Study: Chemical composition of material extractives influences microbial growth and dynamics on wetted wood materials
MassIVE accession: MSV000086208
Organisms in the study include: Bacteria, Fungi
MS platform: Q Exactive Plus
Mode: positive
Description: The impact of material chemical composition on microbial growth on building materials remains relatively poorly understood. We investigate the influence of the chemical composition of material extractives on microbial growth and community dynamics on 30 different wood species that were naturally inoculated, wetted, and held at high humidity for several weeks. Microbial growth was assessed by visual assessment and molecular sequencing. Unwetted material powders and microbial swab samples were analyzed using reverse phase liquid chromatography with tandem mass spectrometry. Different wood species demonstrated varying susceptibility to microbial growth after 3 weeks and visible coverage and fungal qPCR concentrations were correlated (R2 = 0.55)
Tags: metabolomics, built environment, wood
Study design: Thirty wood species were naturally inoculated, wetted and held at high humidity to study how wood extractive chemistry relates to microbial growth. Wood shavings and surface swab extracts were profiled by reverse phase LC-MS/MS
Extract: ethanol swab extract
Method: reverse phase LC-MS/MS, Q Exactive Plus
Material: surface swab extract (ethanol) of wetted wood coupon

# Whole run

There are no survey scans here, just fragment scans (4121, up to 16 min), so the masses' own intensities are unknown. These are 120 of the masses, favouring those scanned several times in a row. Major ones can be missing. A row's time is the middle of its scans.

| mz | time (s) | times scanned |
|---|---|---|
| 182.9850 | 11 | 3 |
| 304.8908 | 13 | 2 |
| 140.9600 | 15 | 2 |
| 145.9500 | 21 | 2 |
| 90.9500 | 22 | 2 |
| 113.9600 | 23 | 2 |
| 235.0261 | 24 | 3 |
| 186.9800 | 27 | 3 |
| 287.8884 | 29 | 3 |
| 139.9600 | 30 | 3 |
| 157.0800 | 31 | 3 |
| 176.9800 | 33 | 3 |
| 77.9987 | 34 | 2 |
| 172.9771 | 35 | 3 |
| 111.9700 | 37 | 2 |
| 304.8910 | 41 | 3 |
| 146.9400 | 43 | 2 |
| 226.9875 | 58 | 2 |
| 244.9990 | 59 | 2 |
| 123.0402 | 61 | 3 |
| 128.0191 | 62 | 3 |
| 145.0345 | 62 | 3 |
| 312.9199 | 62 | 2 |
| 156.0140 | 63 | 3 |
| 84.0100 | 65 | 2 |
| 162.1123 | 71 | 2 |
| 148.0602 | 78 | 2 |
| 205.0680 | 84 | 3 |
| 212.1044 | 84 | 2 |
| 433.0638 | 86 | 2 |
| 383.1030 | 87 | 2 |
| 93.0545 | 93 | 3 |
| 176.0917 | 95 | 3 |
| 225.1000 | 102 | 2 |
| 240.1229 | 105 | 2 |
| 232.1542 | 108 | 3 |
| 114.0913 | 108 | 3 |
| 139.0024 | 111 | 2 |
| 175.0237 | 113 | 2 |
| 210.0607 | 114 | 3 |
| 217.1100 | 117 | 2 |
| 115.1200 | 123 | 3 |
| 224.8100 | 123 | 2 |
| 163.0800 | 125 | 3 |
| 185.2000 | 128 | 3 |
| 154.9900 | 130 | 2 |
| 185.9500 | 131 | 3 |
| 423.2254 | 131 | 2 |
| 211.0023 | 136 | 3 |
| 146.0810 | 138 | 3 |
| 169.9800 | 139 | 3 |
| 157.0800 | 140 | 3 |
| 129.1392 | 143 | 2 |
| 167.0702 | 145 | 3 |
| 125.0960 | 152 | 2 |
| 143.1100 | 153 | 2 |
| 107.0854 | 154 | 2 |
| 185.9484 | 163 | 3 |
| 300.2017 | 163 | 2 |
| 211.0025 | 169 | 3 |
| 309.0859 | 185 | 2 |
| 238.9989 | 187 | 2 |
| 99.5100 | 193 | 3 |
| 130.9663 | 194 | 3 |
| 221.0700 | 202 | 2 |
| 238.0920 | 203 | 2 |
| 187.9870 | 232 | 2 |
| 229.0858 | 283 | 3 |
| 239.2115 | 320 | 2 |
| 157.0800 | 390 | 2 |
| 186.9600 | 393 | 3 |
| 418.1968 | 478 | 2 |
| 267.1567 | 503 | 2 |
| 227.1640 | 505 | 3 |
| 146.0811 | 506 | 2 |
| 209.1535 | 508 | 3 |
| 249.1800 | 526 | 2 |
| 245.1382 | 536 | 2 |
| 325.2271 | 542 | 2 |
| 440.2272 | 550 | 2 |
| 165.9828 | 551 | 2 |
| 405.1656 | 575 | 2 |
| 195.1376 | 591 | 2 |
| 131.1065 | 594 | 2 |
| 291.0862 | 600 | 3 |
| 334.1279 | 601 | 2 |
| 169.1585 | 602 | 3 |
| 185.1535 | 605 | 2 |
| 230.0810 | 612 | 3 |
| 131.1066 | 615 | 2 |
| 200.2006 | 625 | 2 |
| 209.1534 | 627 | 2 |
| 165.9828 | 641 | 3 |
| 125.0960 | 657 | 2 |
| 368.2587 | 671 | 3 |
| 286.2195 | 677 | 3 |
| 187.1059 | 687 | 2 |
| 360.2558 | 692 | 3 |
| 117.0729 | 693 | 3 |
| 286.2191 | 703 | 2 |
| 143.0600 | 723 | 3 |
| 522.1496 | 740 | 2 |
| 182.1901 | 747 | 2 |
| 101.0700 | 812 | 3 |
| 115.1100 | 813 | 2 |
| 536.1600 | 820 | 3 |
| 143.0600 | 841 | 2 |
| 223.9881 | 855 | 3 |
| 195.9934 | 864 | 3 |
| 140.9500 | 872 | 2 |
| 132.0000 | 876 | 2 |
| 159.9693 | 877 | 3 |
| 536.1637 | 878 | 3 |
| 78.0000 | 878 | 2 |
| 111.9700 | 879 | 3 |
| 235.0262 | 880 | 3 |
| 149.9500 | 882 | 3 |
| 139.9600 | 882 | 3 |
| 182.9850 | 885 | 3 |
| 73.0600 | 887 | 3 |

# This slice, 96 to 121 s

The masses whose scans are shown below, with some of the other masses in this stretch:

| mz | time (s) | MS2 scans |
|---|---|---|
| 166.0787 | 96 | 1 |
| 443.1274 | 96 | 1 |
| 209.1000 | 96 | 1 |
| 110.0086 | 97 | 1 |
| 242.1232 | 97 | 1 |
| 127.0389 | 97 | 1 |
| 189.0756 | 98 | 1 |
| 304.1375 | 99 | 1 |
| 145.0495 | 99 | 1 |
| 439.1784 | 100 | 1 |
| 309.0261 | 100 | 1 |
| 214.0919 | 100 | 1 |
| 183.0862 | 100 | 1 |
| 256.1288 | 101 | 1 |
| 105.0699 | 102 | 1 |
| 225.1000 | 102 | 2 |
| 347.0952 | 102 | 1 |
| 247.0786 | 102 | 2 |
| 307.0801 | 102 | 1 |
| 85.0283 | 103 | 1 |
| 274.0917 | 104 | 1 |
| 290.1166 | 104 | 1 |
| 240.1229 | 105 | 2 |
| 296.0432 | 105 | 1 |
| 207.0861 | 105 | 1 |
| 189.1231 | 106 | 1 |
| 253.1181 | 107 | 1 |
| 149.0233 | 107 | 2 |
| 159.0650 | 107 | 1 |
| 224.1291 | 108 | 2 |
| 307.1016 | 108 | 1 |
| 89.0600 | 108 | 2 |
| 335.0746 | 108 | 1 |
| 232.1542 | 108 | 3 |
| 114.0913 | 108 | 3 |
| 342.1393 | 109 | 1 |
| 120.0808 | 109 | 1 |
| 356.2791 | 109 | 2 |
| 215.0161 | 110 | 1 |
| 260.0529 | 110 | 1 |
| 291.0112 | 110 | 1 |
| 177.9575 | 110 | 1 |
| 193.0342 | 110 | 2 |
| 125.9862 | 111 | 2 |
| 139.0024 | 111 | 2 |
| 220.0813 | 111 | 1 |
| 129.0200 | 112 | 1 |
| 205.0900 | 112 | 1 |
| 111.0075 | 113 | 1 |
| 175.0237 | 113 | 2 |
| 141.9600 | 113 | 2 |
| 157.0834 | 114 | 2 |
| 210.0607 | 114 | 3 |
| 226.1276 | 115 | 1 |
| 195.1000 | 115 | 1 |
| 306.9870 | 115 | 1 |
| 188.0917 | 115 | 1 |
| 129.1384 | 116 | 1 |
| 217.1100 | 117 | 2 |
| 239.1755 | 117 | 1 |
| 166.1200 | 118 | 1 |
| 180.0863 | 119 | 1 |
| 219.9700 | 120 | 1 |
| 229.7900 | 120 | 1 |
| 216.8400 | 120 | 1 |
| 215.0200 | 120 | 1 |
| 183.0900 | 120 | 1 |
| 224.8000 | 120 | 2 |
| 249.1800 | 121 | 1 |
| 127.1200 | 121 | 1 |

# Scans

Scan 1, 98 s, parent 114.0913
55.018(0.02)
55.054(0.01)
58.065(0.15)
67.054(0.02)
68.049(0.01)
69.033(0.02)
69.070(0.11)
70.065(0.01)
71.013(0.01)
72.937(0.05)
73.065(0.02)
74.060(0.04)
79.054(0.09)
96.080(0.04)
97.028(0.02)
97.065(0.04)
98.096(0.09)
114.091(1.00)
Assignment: Ion formula C6H12NO+; adduct and structure open.
Assigned peaks:
  114.091 precursor
  97.065 C6H9O+ (NH3 lost)
  96.080 C6H10N+ (H2O lost)
  79.054 C6H7+ (H2O + NH3 lost)
  74.060 C3H8NO+ (C3H4 lost)
  73.065 C4H9O+ (C2H3N lost)
  70.065 C4H8N+ (C2H4O lost)
  69.070 C5H9+ (CH3NO lost)
  69.033 C4H5O+ (C2H7N lost)
  68.049 C4H6N+ (C2H6O lost)
  67.054 C5H7+ (CH5NO lost)
  58.065 C3H8N+ (C3H4O lost)
  55.018 C3H3O+ (C3H9N lost)

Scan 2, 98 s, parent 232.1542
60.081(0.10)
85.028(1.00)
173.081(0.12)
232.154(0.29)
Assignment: CAR 4:0, C11H21NO4, [M+H]+ (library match).
Assigned peaks:
  232.154 precursor
  173.081 C8H13O4+ (C3H9N lost)
  85.028 C4H5O2+ (C7H17NO2 lost)
  60.081 C3H10N+ (C8H12O4 lost)

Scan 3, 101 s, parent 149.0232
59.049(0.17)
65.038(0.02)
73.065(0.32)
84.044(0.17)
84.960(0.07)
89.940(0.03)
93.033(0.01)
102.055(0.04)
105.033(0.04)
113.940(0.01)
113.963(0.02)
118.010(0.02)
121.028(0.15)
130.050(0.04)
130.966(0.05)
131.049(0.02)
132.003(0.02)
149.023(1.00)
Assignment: Ion formula C8H5O3+; adduct and structure open. This scan alone may not settle the call.

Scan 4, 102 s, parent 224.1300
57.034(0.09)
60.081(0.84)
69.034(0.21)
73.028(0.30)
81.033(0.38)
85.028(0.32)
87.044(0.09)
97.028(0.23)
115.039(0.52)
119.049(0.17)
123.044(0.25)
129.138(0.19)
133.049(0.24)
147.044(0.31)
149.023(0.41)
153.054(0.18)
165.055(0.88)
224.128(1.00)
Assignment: Tentative composition C12H18NO3+.
Assigned peaks:
  224.128 precursor
  165.055 C9H9O3+ (C3H9N lost)
  153.054 C8H9O3+ (C4H9N lost)
  147.044 C9H7O2+
  123.044 C7H7O2+ (C5H11NO lost)
  119.049 C8H7O+ (C4H11NO2 lost)
  115.039 C5H7O3+ (C7H11N lost)
  97.028 C5H5O2+ (C7H13NO lost)
  87.044 C4H7O2+ (C8H11NO lost)
  85.028 C4H5O2+ (C8H13NO lost)
  81.033 C5H5O+ (C7H13NO2 lost)
  73.028 C3H5O2+ (C9H13NO lost)
  69.034 C4H5O+ (C8H13NO2 lost)
  60.081 C3H10N+ (C9H8O3 lost)
  57.034 C3H5O+ (C9H13NO2 lost)

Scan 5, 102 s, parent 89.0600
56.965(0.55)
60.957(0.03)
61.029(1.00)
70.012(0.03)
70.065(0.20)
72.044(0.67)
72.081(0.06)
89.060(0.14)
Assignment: Losses from the precursor: C2H4 to 61.029. Small ions: 61.029 C2H5O2+. No formula scored well. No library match.

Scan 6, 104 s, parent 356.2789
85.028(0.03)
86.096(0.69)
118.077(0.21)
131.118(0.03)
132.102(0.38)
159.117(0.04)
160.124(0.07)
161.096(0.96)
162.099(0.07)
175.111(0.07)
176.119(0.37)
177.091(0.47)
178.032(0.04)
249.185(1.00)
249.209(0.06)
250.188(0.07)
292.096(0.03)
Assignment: Tentative composition C20H38NO4+.
Assigned peaks:
  177.091 C11H13O2+
  175.111 C12H15O+
  161.096 C11H13O+
  159.117 C12H15+

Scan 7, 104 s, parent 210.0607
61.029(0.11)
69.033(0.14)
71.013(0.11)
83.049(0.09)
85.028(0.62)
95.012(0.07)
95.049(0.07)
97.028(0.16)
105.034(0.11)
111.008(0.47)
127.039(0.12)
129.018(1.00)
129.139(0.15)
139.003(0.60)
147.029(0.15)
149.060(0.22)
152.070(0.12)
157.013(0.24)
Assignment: [M+NH4]+ of C6H8O7; best candidate, uncertain: Citric acid, O=C(O)CC(O)(CC(=O)O)C(=O)O. This scan alone may not settle the call.
Assigned peaks:
  157.013 C6H5O5+ (2 H2O + NH3 lost)
  147.029 C5H7O5+ (CH5NO2 lost)
  129.018 C5H5O4+
  111.008 C5H3O3+
  97.028 C5H5O2+
  95.012 C5H3O2+
  85.028 C4H5O2+ (C2H7NO5 lost)
  83.049 C5H7O+ (CH5NO6 lost)
  71.013 C3H3O2+ (C3H9NO5 lost)
  69.033 C4H5O+ (C2H7NO6 lost)
  61.029 C2H5O2+ (C4H7NO5 lost)
Possible structures for C6H8O7 [M+NH4]+ (probability):
  0.67 Citric acid, O=C(O)CC(O)(CC(=O)O)C(=O)O
  0.05 2-(dioxiran-3-ylmethyl)-2-hydroxybutanedioic acid, O=C(O)CC(O)(CC1OO1)C(=O)O
  0.04 2-[(3R)-3,5,5-trihydroxy-2-oxooxolan-3-yl]acetic acid, O=C(O)CC1(O)CC(O)(O)OC1=O
  0.03 2-(1-hydroperoxyethenyl)-2-hydroxybutanedioic acid, C=C(OO)C(O)(CC(=O)O)C(=O)O
  0.21 none of these

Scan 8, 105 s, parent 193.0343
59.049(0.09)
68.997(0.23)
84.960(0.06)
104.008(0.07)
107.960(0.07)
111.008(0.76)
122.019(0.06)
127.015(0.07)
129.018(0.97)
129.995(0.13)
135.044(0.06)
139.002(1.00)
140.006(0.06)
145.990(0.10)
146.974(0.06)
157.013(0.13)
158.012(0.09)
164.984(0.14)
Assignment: Appears at about the same time as scan 7, and together they fit one molecule, C6H8O7, as [M+NH4]+ there and [M+H]+ here. [M+H]+ of C6H8O7. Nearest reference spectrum Citric acid, O=C(O)CC(O)(CC(=O)O)C(=O)O; the fit is partial, so an isomer is as likely.
Assigned peaks:
  157.013 C6H5O5+ (2 H2O lost)
  129.018 C5H5O4+ (CH2O2 + H2O lost)
  111.008 C5H3O3+
  68.997 C3HO2+ (C3H8O5 lost)

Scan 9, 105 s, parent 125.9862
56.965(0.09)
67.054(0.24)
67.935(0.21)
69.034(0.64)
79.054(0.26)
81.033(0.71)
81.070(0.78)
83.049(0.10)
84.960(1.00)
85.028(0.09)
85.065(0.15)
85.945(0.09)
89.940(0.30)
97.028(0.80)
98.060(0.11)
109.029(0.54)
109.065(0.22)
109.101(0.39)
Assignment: No formula scored well. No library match.

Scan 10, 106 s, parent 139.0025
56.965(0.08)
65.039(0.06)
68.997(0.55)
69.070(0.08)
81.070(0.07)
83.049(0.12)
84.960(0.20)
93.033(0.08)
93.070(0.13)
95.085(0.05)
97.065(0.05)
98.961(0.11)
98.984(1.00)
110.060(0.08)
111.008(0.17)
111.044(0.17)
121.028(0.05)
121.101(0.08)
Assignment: Tentative composition C6H3O4+. Much of the strong signal is not assigned to this ion.

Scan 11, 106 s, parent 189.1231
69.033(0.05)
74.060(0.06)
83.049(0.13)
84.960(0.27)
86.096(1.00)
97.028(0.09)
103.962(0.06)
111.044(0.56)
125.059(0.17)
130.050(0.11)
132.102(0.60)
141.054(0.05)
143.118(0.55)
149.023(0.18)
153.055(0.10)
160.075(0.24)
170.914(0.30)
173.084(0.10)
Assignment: Likely formula C8H16N2O3 ([M+H]+, ion C8H17N2O3+). Likely class: Carboxylic acids and derivatives.
Assigned peaks:
  143.118 C7H15N2O+ (CH2O2 lost)
  132.102 C6H14NO2+ (C2H3NO lost)
  130.050 C5H8NO3+ (C3H9N lost)
  125.059 C7H9O2+
  111.044 C6H7O2+
  97.028 C5H5O2+
  86.096 C5H12N+ (C3H5NO3 lost)
  83.049 C5H7O+ (C3H10N2O2 lost)
  74.060 C3H8NO+ (C5H9NO2 lost)
  69.033 C4H5O+ (C4H12N2O2 lost)
Possible structures for C8H16N2O3 [M+H]+ (probability):
  0.42 Gly-Ile, CCC(C)C(NC(=O)CN)C(=O)O
  0.29 Gly-Leu, CC(C)CC(NC(=O)CN)C(=O)O
  0.03 H-Gly-NLE-OH, CCCCC(NC(=O)CN)C(=O)O
  0.26 none of these

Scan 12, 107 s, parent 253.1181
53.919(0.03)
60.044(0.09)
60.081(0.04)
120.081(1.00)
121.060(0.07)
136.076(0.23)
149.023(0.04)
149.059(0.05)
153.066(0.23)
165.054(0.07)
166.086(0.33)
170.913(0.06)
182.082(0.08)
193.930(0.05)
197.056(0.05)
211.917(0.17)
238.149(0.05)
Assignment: Likely Ser-phe, NC(CO)C(=O)NC(Cc1ccccc1)C(=O)O or a close isomer (C12H16N2O4, [M+H]+).
Assigned peaks:
  197.056 C8H9N2O4+ (C4H8 lost)
  182.082 C9H12NO3+ (C3H5NO lost)
  166.086 C9H12NO2+ (C3H5NO2 lost)
  165.054 C9H9O3+ (C3H8N2O lost)
  153.066 C7H9N2O2+ (C5H8O2 lost)
  149.059 C9H9O2+ (C3H8N2O2 lost)
  149.023 C8H5O3+ (C4H12N2O lost)
  136.076 C8H10NO+ (C4H7NO3 lost)
  121.060 C3H9N2O3+ (C9H8O lost)
  120.081 C8H10N+ (C4H7NO4 lost)
  60.044 C2H6NO+ (C10H11NO3 lost)
Possible structures for C12H16N2O4 [M+H]+ (probability):
  0.47 Ser-phe, NC(CO)C(=O)NC(Cc1ccccc1)C(=O)O
  0.04 H-Phe-Ser-OH, NC(Cc1ccccc1)C(=O)NC(CO)C(=O)O
  0.49 none of these

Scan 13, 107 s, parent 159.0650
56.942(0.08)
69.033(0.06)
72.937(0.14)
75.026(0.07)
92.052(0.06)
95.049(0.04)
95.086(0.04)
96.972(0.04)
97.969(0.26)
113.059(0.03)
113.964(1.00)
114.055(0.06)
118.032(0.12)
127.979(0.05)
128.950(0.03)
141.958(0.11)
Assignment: Ion formula C7H11O4+; adduct and structure open. This scan alone may not settle the call. Much of the strong signal is not assigned to this ion.

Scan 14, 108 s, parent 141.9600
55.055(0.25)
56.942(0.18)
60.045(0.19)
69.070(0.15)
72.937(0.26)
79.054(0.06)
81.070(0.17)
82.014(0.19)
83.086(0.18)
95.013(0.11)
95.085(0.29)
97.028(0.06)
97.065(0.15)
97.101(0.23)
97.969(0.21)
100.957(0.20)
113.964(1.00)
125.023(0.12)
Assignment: Probably not a sample metabolite as such: iron adduct ion, FeC3H4NO2+. This scan alone may not settle the call.

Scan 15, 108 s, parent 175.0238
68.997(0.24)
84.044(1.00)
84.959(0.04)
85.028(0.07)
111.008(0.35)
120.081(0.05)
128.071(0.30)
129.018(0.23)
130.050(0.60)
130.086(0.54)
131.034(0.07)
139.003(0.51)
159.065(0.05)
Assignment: Appears at about the same time as scan 7, and the two masses fit one molecule, C6H8O7, as [M+NH4]+ there and [M+H-H2O]+ here. So this ion is probably C6H7O6+.

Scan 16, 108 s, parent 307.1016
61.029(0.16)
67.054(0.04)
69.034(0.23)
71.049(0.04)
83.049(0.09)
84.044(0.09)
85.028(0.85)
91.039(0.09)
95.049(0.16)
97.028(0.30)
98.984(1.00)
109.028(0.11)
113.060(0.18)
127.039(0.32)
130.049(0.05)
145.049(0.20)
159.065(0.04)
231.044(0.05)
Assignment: Losses from the precursor: C6H10O5 to 145.049, C6H12O6 to 127.039. Small ions: 61.029 C2H5O2+. No formula scored well. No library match.

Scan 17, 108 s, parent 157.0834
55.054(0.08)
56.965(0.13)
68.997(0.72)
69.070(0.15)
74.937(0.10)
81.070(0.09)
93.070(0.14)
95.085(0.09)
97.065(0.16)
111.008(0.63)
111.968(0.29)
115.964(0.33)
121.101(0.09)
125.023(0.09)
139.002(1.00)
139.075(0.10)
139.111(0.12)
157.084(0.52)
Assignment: Tentative composition C6H14NaO3+. This scan alone may not settle the call. Much of the strong signal is not assigned to this ion.

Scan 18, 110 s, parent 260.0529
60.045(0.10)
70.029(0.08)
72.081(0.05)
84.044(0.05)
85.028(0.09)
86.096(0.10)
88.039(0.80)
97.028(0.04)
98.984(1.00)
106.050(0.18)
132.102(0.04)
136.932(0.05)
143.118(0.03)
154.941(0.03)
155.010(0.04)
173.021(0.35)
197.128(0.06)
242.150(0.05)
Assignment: Small ions: 88.039 C3H6NO2+, 70.029 C3H4NO+, 60.045 C2H6NO+. Tentative formulas, best first: C6H15NO8P+, score 0.26. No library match.

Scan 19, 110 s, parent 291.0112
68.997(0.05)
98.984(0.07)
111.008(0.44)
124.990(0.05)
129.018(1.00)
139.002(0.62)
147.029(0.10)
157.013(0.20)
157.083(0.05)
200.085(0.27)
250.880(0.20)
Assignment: Likely formula C6H11O11P ([M+H]+, ion C6H12O11P+).
Assigned peaks:
  157.013 C6H5O5+
  147.029 C5H7O5+ (CH5O6P lost)
  129.018 C5H5O4+
  111.008 C5H3O3+
  98.984 H4O4P+ (C6H8O7 lost)
  68.997 C3HO2+

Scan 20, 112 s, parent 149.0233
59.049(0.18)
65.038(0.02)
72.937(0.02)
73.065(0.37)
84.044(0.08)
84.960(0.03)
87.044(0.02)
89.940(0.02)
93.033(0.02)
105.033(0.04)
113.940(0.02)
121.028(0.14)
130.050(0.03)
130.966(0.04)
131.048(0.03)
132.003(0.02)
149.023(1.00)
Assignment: Ion formula C8H5O3+; adduct and structure open. This scan alone may not settle the call.

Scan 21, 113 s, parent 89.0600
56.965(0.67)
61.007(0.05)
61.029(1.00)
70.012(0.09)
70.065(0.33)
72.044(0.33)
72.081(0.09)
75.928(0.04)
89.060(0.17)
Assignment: Losses from the precursor: C2H4 to 61.029. Small ions: 61.029 C2H5O2+. No formula scored well. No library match.

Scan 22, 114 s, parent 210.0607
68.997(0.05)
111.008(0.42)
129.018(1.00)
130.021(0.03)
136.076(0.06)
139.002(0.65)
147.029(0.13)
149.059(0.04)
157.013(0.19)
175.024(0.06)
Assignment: Likely Citric acid, O=C(O)CC(O)(CC(=O)O)C(=O)O (C6H8O7, [M+NH4]+). Likely class: Carboxylic acids and derivatives.
Assigned peaks:
  175.024 C6H7O6+ (H2O + NH3 lost)
  157.013 C6H5O5+ (2 H2O + NH3 lost)
  147.029 C5H7O5+ (CH5NO2 lost)
  129.018 C5H5O4+
  111.008 C5H3O3+
  68.997 C3HO2+
Possible structures for C6H8O7 [M+NH4]+ (probability):
  0.83 Citric acid, O=C(O)CC(O)(CC(=O)O)C(=O)O
  0.17 none of these

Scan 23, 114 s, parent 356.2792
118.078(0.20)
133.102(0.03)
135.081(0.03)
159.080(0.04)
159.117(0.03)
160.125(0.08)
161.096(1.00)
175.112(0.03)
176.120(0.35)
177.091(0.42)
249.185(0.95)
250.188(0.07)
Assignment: [M+NH4]+ of C20H34O4; best candidate, uncertain: 1,4-bis(2-tert-butylperoxypropan-2-yl)benzene, CC(C)(C)OOC(C)(C)c1ccc(C(C)(C)OOC(C)(C)C)cc1.
Assigned peaks:
  177.091 C11H13O2+
  161.096 C11H13O+
Possible structures for C20H34O4 [M+NH4]+ (probability):
  0.57 1,4-bis(2-tert-butylperoxypropan-2-yl)benzene, CC(C)(C)OOC(C)(C)c1ccc(C(C)(C)OOC(C)(C)C)cc1
  0.43 none of these

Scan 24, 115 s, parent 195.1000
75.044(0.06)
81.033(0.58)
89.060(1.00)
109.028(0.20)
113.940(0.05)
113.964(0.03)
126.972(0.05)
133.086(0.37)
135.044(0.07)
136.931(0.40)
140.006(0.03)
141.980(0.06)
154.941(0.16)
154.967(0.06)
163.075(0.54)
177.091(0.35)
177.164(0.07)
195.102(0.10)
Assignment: Likely formula C11H14O3 ([M+H]+, ion C11H15O3+).
Assigned peaks:
  195.102 precursor
  177.091 C11H13O2+ (H2O lost)
  163.075 C10H11O2+ (CH4O lost)
  135.044 C8H7O2+ (C3H8O lost)
  109.028 C6H5O2+ (C5H10O lost)
  81.033 C5H5O+ (C6H10O2 lost)
  75.044 C3H7O2+ (C8H8O lost)

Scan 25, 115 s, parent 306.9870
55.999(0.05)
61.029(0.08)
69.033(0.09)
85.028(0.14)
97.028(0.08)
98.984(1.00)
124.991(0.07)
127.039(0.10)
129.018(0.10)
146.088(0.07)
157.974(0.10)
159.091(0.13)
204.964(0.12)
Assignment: Small ions: 61.029 C2H5O2+. Tentative formulas, best first: C10H9Cl2N2O5+, score 0.09. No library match.

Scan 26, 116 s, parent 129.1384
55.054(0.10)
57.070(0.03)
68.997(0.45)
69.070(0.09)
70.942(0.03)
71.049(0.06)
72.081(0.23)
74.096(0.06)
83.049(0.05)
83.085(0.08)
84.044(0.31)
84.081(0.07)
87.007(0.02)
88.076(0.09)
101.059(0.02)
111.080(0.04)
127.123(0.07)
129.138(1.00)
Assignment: Tentative composition C7H17N2+.

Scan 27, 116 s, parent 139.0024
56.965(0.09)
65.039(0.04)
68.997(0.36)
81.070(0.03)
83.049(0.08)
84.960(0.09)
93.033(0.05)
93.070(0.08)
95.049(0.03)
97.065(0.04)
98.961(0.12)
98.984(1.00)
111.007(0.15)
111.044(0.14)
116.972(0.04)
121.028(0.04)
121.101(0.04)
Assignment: Tentative composition C6H3O4+. Much of the strong signal is not assigned to this ion.

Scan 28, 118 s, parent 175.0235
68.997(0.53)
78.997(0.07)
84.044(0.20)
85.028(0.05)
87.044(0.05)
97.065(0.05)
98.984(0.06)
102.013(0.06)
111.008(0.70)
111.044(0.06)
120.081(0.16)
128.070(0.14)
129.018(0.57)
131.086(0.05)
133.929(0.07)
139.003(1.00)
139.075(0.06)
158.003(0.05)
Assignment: Appears at about the same time as scan 22, and together they fit one molecule, C6H8O7, as [M+NH4]+ there and [M+H-H2O]+ here. Going by this scan only: Losses from the precursor: 2 H2O to 139.003, CH2O2 to 129.018, CH2O2 + H2O to 111.008. No formula scored well. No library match.

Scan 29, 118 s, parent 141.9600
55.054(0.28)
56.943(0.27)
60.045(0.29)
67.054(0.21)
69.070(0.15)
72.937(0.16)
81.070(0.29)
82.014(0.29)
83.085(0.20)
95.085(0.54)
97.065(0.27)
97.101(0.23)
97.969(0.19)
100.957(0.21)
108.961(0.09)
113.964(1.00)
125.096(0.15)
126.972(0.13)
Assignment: Probably not a sample metabolite as such: iron adduct ion, FeC3H4NO2+. This scan alone may not settle the call.

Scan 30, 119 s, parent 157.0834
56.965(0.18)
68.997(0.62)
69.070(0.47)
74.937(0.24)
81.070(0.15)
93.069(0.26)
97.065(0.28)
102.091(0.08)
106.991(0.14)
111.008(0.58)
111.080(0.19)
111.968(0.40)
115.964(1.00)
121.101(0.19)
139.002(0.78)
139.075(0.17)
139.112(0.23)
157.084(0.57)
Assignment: Tentative composition C6H14NaO3+. This scan alone may not settle the call. Much of the strong signal is not assigned to this ion.

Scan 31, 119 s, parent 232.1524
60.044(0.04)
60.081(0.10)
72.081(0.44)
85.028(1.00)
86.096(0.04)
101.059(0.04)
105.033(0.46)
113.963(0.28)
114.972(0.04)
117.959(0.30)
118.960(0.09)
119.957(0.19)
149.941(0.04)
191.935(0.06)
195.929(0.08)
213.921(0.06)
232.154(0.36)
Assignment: Ion formula C11H22NO4+; adduct and structure open. This scan alone may not settle the call.
Assigned peaks:
  232.154 precursor
  105.033 C7H5O+
  101.059 C5H9O2+ (C6H13NO2 lost)
  86.096 C5H12N+ (C6H10O4 lost)
  85.028 C4H5O2+ (C7H17NO2 lost)
  72.081 C4H10N+ (C7H12O4 lost)
  60.081 C3H10N+ (C8H12O4 lost)

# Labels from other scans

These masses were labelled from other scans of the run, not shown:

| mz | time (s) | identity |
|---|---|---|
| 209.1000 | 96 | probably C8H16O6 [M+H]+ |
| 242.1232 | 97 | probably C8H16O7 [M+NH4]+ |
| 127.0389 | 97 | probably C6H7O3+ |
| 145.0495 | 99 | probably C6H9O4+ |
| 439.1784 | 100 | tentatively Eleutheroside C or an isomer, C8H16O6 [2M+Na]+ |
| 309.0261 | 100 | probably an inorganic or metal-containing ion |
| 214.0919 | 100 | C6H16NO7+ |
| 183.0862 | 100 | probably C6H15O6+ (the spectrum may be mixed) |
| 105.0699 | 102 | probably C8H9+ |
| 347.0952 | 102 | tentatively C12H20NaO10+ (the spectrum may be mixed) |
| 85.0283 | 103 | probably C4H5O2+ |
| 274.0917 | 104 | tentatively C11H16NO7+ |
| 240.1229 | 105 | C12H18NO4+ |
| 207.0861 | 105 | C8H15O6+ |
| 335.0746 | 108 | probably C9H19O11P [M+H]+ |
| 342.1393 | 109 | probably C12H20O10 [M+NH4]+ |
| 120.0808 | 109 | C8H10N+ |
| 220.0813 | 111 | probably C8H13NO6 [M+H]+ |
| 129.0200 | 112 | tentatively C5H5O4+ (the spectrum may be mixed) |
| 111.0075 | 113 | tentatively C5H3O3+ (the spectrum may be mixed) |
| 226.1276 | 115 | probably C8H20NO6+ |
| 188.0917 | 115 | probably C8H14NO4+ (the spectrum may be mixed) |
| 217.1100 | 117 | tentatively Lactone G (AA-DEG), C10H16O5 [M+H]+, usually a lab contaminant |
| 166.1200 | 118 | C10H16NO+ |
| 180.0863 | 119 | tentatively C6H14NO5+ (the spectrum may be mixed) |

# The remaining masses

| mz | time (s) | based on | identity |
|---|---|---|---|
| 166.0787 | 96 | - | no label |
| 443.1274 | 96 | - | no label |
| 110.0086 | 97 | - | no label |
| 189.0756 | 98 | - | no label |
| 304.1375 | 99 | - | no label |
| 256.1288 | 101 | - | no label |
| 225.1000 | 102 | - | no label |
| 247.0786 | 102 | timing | probably [M+Na]+ of the molecule that gives 242.1232 (C8H16O7) |
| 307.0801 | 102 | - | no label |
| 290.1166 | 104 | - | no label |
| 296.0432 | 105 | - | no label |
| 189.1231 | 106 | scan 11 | probably C8H16N2O3 [M+H]+ |
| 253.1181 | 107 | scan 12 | likely Ser-phe or an isomer, C12H16N2O4 [M+H]+ |
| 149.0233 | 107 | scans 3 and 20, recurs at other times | probably C8H5O3+ (perhaps background, or a peak's tail) |
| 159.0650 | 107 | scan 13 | probably C7H11O4+ (the spectrum may be mixed) |
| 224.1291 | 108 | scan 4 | tentatively C12H18NO3+ |
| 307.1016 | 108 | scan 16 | no label |
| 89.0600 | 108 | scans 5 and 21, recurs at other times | no label (perhaps background, or a peak's tail) |
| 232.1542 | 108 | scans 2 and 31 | putatively CAR 4:0, C11H21NO4 [M+H]+ |
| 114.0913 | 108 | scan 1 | C6H12NO+ |
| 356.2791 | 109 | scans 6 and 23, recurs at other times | tentatively 1,4-bis(2-tert-butylperoxypropan-2-yl)benzene, C20H34O4 [M+NH4]+, usually a lab contaminant (perhaps background, or a peak's tail) |
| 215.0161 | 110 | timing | probably [M+Na]+ of the molecule that gives 210.0607 (likely Citric acid) |
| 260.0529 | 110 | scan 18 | no label |
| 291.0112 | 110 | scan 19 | probably C6H11O11P [M+H]+ |
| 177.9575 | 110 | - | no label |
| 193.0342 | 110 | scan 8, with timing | probably [M+H]+ of the molecule that gives 210.0607 (likely Citric acid) |
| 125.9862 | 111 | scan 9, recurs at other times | no label (perhaps background, or a peak's tail) |
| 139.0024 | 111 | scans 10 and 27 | tentatively C6H3O4+ (the spectrum may be mixed) |
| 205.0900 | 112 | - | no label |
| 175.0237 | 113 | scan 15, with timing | probably [M+H-H2O]+ of the molecule that gives 210.0607 (likely Citric acid) |
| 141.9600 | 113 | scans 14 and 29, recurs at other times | probably an iron adduct ion (perhaps background, or a peak's tail) |
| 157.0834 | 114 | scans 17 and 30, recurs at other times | tentatively C6H14NaO3+ (the spectrum may be mixed) (perhaps background, or a peak's tail) |
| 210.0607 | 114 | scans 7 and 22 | likely Citric acid, C6H8O7 [M+NH4]+ |
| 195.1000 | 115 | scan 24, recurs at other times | probably C11H14O3 [M+H]+ (perhaps background, or a peak's tail) |
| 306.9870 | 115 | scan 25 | no label |
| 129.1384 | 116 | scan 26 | tentatively C7H17N2+ |
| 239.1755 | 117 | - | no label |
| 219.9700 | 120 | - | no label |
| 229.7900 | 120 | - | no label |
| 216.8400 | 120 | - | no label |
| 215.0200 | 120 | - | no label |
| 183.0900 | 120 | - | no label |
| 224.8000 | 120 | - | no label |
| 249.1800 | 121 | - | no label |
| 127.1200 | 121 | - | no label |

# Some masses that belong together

- At 97 s, 2 masses probably come from one molecule, C8H16O7: 242.1232 [M+NH4]+ and 247.0786 [M+Na]+.
- At 114 s, 4 masses probably come from one molecule, likely Citric acid (C6H8O7): 210.0607 [M+NH4]+, 193.0342 [M+H]+, 215.0161 [M+Na]+ and 175.0237 [M+H-H2O]+.